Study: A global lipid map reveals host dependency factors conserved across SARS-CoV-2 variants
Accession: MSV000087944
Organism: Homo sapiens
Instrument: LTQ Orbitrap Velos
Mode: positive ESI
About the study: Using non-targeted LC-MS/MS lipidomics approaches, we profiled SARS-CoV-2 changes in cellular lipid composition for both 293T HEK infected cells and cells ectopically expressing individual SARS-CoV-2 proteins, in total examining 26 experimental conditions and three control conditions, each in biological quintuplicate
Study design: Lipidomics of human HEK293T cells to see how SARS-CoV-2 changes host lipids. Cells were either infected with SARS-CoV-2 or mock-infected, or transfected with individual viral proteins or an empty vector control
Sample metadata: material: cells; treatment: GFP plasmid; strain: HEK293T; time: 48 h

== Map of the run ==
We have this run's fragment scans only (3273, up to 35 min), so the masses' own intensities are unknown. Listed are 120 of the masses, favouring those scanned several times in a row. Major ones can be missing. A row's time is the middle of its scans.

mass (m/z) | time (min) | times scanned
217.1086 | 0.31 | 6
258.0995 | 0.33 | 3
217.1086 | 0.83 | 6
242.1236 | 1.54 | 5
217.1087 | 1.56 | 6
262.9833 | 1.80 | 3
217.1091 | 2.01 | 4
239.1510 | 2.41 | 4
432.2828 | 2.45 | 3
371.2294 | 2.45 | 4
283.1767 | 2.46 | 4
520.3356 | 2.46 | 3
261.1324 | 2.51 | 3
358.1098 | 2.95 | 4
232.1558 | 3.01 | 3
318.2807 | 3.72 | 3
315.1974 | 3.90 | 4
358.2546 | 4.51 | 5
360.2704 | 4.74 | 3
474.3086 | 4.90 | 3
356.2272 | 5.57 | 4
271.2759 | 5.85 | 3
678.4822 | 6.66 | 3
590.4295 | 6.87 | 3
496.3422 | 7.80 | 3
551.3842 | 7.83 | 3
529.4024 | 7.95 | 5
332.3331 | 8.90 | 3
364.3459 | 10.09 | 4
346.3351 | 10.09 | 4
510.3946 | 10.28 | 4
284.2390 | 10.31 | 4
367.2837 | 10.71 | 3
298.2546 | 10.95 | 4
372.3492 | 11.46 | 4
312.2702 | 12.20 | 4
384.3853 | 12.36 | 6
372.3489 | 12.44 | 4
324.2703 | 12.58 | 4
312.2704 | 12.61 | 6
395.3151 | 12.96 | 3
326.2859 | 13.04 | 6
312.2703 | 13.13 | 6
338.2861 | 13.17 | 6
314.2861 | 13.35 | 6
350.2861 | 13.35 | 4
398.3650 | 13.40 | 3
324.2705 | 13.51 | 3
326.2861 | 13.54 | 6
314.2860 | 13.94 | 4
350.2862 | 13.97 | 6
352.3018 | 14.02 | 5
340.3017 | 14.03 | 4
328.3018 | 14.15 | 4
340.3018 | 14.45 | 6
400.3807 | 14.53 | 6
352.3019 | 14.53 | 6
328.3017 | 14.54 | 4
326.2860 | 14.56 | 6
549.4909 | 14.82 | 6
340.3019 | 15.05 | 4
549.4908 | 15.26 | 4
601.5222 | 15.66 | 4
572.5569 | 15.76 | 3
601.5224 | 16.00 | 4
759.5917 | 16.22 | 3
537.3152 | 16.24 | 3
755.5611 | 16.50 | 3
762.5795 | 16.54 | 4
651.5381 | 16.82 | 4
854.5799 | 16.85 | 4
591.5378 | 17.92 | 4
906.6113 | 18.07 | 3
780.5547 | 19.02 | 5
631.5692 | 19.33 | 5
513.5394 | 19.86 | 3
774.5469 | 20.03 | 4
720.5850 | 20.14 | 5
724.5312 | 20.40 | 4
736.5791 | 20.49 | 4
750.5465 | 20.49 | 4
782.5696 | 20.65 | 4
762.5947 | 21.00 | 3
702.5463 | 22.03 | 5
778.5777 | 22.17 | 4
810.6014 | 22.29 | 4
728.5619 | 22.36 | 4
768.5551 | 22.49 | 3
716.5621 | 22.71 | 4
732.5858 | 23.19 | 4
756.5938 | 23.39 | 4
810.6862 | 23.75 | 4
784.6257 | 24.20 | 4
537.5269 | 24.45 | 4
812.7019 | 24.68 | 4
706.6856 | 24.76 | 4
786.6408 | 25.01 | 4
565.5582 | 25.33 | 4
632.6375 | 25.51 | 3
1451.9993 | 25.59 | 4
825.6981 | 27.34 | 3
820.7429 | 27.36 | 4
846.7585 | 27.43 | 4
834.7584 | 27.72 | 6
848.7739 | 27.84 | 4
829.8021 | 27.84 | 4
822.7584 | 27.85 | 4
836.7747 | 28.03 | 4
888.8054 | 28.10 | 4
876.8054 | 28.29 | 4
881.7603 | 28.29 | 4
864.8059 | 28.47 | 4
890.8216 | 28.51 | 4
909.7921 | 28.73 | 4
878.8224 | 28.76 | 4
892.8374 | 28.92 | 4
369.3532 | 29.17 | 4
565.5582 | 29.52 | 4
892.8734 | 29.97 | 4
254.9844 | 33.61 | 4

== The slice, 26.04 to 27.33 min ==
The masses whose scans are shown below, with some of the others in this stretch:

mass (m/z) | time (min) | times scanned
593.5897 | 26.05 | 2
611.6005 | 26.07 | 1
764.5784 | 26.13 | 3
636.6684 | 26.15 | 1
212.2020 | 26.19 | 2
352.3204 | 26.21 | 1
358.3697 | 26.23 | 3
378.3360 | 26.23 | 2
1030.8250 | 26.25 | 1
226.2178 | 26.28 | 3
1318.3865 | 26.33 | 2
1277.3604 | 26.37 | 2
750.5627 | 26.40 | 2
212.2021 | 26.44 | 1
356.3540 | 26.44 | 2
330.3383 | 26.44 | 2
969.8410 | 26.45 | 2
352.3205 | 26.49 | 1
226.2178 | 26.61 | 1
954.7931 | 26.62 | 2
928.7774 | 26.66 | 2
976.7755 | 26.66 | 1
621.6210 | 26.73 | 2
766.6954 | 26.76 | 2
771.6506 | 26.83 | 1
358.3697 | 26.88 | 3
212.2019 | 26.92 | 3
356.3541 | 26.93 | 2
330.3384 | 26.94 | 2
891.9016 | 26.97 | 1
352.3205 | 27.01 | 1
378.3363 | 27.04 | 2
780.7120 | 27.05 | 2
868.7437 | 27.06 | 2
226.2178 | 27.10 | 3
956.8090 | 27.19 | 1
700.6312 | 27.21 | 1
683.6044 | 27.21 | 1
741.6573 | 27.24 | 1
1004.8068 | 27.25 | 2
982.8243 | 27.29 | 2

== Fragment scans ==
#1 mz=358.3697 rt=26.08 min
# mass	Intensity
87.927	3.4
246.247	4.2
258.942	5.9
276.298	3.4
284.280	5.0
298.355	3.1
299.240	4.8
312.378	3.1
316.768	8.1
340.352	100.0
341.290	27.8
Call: Tentative composition C22H48NO2+.

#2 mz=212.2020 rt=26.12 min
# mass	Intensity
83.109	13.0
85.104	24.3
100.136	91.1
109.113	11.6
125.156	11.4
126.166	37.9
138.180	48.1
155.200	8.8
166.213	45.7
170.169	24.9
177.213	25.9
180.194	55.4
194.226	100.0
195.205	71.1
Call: Tentative composition C13H26NO+. Some main peaks are unassigned, so the spectrum may be mixed.

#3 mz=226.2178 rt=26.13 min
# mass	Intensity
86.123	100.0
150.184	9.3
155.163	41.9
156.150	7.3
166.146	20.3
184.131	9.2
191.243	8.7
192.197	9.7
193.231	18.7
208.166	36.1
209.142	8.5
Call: Tentative composition C14H28NO+. This scan alone may not settle the call. Some main peaks are unassigned, so the spectrum may be mixed.

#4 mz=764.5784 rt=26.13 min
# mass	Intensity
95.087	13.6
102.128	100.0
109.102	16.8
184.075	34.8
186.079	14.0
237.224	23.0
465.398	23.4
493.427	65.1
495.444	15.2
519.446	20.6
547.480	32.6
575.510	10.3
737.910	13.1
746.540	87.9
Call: Small ions: 109.102 C8H13+, 102.128 C6H16N+, 95.087 C7H11+. No confident formula. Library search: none.

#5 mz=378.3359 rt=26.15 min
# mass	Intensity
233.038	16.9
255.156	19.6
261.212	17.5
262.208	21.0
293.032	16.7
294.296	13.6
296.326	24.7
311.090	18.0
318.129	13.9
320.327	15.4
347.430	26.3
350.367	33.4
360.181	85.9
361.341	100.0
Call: Ion formula C22H45NNaO2+; adduct and structure open. Another ion of the same compound would help confirm this. Some main peaks are unassigned, so the spectrum may be mixed.

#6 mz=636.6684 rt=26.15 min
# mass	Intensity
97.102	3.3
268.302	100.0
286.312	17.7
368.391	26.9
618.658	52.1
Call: [M+H]+ of C42H85NO2; a weak lead is N-[(2S,3R)-3-hydroxyoctadecan-2-yl]tetracosanamide, CCCCCCCCCCCCCCCCCCCCCCCC(=O)NC(C)C(O)CCCCCCCCCCCCCCC or something close to it. (p = 0.53).
Assigned peaks: 618.658 C42H84NO+ loss of H2O | 368.391 C24H50NO+ | 286.312 C18H40NO+ | 268.302 C18H38N+

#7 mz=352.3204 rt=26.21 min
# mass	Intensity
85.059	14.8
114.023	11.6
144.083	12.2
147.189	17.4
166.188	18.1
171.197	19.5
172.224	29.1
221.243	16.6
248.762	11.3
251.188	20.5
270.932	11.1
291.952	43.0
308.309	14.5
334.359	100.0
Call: Tentative composition C20H43NNaO2+. Another ion of the same compound would help confirm this. Some main peaks are unassigned, so the spectrum may be mixed.

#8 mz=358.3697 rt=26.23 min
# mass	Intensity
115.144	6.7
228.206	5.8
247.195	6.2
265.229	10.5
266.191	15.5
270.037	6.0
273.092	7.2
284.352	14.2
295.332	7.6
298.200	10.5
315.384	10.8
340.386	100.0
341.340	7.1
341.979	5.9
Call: Tentative composition C22H48NO2+.

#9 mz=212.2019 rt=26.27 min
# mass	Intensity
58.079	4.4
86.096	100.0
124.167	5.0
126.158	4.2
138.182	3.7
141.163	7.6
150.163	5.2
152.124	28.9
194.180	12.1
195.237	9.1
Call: Tentative composition C13H26NO+.

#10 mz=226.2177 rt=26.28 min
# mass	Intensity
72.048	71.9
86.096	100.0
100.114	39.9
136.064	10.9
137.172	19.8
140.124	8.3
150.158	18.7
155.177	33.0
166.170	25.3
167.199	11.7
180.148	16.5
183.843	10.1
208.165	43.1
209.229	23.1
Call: Tentative composition C14H28NO+. This scan alone may not settle the call. Some main peaks are unassigned, so the spectrum may be mixed.

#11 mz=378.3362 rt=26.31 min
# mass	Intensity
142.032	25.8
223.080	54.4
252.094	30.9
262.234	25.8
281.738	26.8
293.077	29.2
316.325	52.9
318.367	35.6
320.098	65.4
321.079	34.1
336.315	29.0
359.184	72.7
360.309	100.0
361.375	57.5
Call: Ion formula C22H45NNaO2+; adduct and structure open. Another ion of the same compound would help confirm this. Some main peaks are unassigned, so the spectrum may be mixed.

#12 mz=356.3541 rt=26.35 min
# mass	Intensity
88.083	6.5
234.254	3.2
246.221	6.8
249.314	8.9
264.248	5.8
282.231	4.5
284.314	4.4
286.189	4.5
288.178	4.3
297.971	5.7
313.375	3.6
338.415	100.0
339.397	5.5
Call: Tentative composition C22H46NO2+. Some main peaks are unassigned, so the spectrum may be mixed.

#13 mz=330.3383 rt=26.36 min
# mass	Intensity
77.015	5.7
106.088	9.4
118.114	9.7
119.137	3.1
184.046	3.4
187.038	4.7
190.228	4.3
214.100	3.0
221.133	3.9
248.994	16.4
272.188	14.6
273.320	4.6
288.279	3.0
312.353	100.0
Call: Tentative composition C20H44NO2+. Some main peaks are unassigned, so the spectrum may be mixed.

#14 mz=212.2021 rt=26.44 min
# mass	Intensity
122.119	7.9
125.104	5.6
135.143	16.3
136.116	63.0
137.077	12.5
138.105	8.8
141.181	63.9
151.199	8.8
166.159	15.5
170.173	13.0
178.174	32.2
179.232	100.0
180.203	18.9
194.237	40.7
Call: Tentative composition C13H26NO+. This scan alone may not settle the call. Some main peaks are unassigned, so the spectrum may be mixed.

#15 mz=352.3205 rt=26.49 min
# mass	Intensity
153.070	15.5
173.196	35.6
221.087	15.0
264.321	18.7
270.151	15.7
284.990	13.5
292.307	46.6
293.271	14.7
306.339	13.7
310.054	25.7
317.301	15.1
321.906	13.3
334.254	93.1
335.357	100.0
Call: Tentative composition C20H43NNaO2+. Another ion of the same compound would help confirm this. Some main peaks are unassigned, so the spectrum may be mixed.

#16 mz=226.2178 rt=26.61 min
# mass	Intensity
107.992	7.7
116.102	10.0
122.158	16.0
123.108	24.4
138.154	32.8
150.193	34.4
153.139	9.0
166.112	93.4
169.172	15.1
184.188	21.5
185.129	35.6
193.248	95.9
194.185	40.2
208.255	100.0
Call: Tentative composition C14H28NO+. This scan alone may not settle the call. Some main peaks are unassigned, so the spectrum may be mixed.

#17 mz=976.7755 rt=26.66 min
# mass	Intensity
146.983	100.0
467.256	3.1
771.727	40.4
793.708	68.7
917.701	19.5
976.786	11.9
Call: A weak lead: PC 48:2, C56H108NO8P, [M+Na]+. (p = 0.61).
Assigned peaks: 976.786 precursor | 917.701 C53H99NaO8P+ loss of C3H9N | 146.983 C2H5NaO4P+

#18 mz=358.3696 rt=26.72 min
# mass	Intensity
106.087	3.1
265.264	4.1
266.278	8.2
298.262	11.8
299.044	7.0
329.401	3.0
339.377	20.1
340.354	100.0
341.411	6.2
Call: Tentative composition C22H48NO2+.

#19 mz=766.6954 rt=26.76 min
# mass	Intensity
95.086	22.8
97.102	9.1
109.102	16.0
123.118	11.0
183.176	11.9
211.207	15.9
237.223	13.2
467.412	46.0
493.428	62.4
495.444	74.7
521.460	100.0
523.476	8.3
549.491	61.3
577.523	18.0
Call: [M+NH4]+ of TG 44:1, C47H88O6 (rule-based lipid annotation).
Assigned peaks: 577.523 C37H69O4+ loss of C10H23NO2 | 549.491 C35H65O4+ | 523.476 C33H63O4+ | 521.460 C33H61O4+ | 495.444 C31H59O4+ | 493.428 C31H57O4+ | 467.412 C29H55O4+ | 237.223 C16H29O+ | 211.207 C14H27O+ | 183.176 C12H23O+ | 123.118 C9H15+ | 109.102 C8H13+ | 97.102 C7H13+ | 95.086 C7H11+

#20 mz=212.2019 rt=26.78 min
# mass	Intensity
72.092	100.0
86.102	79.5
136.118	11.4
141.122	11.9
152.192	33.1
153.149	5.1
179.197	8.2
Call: Tentative composition C13H26NO+. Some main peaks are unassigned, so the spectrum may be mixed.

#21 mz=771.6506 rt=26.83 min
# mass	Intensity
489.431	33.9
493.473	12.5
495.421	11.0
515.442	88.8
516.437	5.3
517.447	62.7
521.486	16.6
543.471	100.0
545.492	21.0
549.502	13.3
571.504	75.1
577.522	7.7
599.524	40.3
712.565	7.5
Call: Elutes with scan 19, and together they fit one molecule, C47H88O6, as [M+NH4]+ there and [M+Na]+ here. That would make the ion C47H88NaO6+.

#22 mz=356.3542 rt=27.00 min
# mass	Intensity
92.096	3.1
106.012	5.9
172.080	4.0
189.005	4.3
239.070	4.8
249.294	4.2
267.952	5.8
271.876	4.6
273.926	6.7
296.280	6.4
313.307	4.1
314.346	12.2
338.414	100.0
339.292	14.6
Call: Ion formula C22H46NO2+; adduct and structure open. Some main peaks are unassigned, so the spectrum may be mixed.

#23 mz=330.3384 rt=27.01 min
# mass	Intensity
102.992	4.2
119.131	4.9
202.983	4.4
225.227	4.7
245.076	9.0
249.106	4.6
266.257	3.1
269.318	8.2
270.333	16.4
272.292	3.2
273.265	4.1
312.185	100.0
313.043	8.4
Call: Tentative composition C20H44NO2+. Some main peaks are unassigned, so the spectrum may be mixed.

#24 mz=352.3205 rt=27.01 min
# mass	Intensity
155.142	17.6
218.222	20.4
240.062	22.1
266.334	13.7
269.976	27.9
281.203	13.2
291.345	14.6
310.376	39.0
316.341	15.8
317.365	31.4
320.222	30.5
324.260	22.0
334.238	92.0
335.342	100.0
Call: Tentative composition C20H43NNaO2+. Another ion of the same compound would help confirm this. Some main peaks are unassigned, so the spectrum may be mixed.

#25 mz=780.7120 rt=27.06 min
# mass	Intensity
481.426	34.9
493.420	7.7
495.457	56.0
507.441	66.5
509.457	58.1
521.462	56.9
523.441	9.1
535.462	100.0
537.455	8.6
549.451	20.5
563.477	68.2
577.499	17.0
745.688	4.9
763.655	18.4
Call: Ion formula C48H94NO6+; adduct and structure open.

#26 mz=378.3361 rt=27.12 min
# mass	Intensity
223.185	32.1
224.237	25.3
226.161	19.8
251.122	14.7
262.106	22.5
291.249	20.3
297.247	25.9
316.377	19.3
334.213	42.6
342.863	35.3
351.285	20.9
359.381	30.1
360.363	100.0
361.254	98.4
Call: Ion formula C22H45NNaO2+; adduct and structure open. Another ion of the same compound would help confirm this. Some main peaks are unassigned, so the spectrum may be mixed.

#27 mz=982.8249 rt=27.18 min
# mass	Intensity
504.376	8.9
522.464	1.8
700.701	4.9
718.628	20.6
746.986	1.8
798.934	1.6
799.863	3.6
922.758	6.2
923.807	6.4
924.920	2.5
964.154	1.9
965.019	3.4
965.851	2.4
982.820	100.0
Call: A weak lead: PC 50:2, C58H112NO8P, [M+H]+. Another ion of the same compound would help confirm this. (p = 0.87).
Assigned peaks: 982.820 precursor | 700.701 C47H90NO2+ | 504.376 C31H53O3P+•

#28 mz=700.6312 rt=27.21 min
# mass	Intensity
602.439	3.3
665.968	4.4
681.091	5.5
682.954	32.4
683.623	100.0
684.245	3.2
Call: Tentative composition C42H86NO4S+. This scan alone may not settle the call.

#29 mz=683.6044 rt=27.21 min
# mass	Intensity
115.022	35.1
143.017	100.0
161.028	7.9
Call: Tentative composition C42H83O4S+. (p = 0.76).
Assigned peaks: 161.028 C6H9O3S+ | 143.017 C6H7O2S+ | 115.022 C5H7OS+

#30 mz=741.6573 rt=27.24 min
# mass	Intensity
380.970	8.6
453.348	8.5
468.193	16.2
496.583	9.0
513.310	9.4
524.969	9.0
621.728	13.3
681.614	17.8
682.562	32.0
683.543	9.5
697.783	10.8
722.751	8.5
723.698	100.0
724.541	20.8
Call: Tentative composition C44H89N2O4S+. Another ion of the same compound would help confirm this.

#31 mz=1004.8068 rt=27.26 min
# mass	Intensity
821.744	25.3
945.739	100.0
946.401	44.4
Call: Elutes with scan 27, and together they fit one molecule, C58H112NO8P, as [M+H]+ there and [M+Na]+ here. So this ion is probably C58H112NNaO8P+.

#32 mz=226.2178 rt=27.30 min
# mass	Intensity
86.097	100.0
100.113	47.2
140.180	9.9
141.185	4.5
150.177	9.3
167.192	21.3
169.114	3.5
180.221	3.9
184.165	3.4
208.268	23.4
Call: Ion formula C14H28NO+; adduct and structure open. (p = 0.94).
Assigned peaks: 100.113 C6H14N+ loss of C8H14O | 86.097 C5H12N+ loss of C9H16O

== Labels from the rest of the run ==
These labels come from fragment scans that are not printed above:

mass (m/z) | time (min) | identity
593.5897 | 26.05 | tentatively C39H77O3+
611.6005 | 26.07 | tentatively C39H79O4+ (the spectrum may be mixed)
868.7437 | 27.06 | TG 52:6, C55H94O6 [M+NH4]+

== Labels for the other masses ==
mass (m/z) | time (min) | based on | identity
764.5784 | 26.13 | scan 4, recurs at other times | unlabelled (perhaps background, or a peak's tail)
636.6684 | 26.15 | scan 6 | tentatively N-[(2S,3R)-3-hydroxyoctadecan-2-yl]tetracosanamide or an isomer, C42H85NO2 [M+H]+
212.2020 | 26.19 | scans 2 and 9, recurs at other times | tentatively C13H26NO+ (the spectrum may be mixed) (perhaps background, or a peak's tail)
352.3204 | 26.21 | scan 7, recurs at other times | tentatively C20H43NNaO2+ (the spectrum may be mixed) (perhaps background, or a peak's tail)
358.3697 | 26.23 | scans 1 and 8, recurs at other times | tentatively C22H48NO2+ (perhaps background, or a peak's tail)
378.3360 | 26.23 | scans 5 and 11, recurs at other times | probably C22H45NNaO2+ (the spectrum may be mixed) (perhaps background, or a peak's tail)
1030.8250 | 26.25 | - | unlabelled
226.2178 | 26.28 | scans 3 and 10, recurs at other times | tentatively C14H28NO+ (the spectrum may be mixed) (perhaps background, or a peak's tail)
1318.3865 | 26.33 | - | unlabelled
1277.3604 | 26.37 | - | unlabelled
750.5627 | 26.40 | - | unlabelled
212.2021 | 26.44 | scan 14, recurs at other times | tentatively C13H26NO+ (the spectrum may be mixed) (perhaps background, or a peak's tail)
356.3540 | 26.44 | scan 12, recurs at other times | tentatively C22H46NO2+ (the spectrum may be mixed) (perhaps background, or a peak's tail)
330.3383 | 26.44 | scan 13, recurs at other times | tentatively C20H44NO2+ (the spectrum may be mixed) (perhaps background, or a peak's tail)
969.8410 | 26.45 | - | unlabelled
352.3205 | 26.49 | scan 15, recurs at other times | tentatively C20H43NNaO2+ (the spectrum may be mixed) (perhaps background, or a peak's tail)
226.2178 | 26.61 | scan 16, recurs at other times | tentatively C14H28NO+ (the spectrum may be mixed) (perhaps background, or a peak's tail)
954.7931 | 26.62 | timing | probably [M+H]+ of the molecule that gives 976.7755 (tentatively PC 48:2)
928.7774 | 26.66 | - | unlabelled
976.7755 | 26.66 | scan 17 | tentatively PC 48:2, C56H108NO8P [M+Na]+
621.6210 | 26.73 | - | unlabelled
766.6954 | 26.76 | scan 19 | TG 44:1, C47H88O6 [M+NH4]+
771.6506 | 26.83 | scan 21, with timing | probably [M+Na]+ of the molecule that gives 766.6954 (TG 44:1)
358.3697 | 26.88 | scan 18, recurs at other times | tentatively C22H48NO2+ (perhaps background, or a peak's tail)
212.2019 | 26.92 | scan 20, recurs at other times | tentatively C13H26NO+ (the spectrum may be mixed) (perhaps background, or a peak's tail)
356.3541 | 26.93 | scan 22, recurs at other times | probably C22H46NO2+ (the spectrum may be mixed) (perhaps background, or a peak's tail)
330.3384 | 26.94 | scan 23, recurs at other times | tentatively C20H44NO2+ (the spectrum may be mixed) (perhaps background, or a peak's tail)
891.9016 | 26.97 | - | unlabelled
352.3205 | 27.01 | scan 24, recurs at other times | tentatively C20H43NNaO2+ (the spectrum may be mixed) (perhaps background, or a peak's tail)
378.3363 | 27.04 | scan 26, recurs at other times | probably C22H45NNaO2+ (the spectrum may be mixed) (perhaps background, or a peak's tail)
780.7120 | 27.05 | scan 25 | probably C48H94NO6+
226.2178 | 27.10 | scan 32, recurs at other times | C14H28NO+ (perhaps background, or a peak's tail)
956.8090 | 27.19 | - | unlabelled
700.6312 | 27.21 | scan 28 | tentatively C42H86NO4S+
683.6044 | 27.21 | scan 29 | tentatively C42H83O4S+
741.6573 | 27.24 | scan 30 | tentatively C44H89N2O4S+
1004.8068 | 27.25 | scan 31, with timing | probably [M+Na]+ of the molecule that gives 982.8243 (tentatively PC 50:2)
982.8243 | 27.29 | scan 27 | tentatively PC 50:2, C58H112NO8P [M+H]+

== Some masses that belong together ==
- At 26.66 min, 2 masses probably come from one molecule, tentatively PC 48:2 (C56H108NO8P): 976.7755 [M+Na]+ and 954.7931 [M+H]+.
- At 26.76 min, 2 masses probably come from one molecule, TG 44:1 (C47H88O6): 766.6954 [M+NH4]+ and 771.6506 [M+Na]+.
- At 27.29 min, 2 masses probably come from one molecule, tentatively PC 50:2 (C58H112NO8P): 982.8243 [M+H]+ and 1004.8068 [M+Na]+.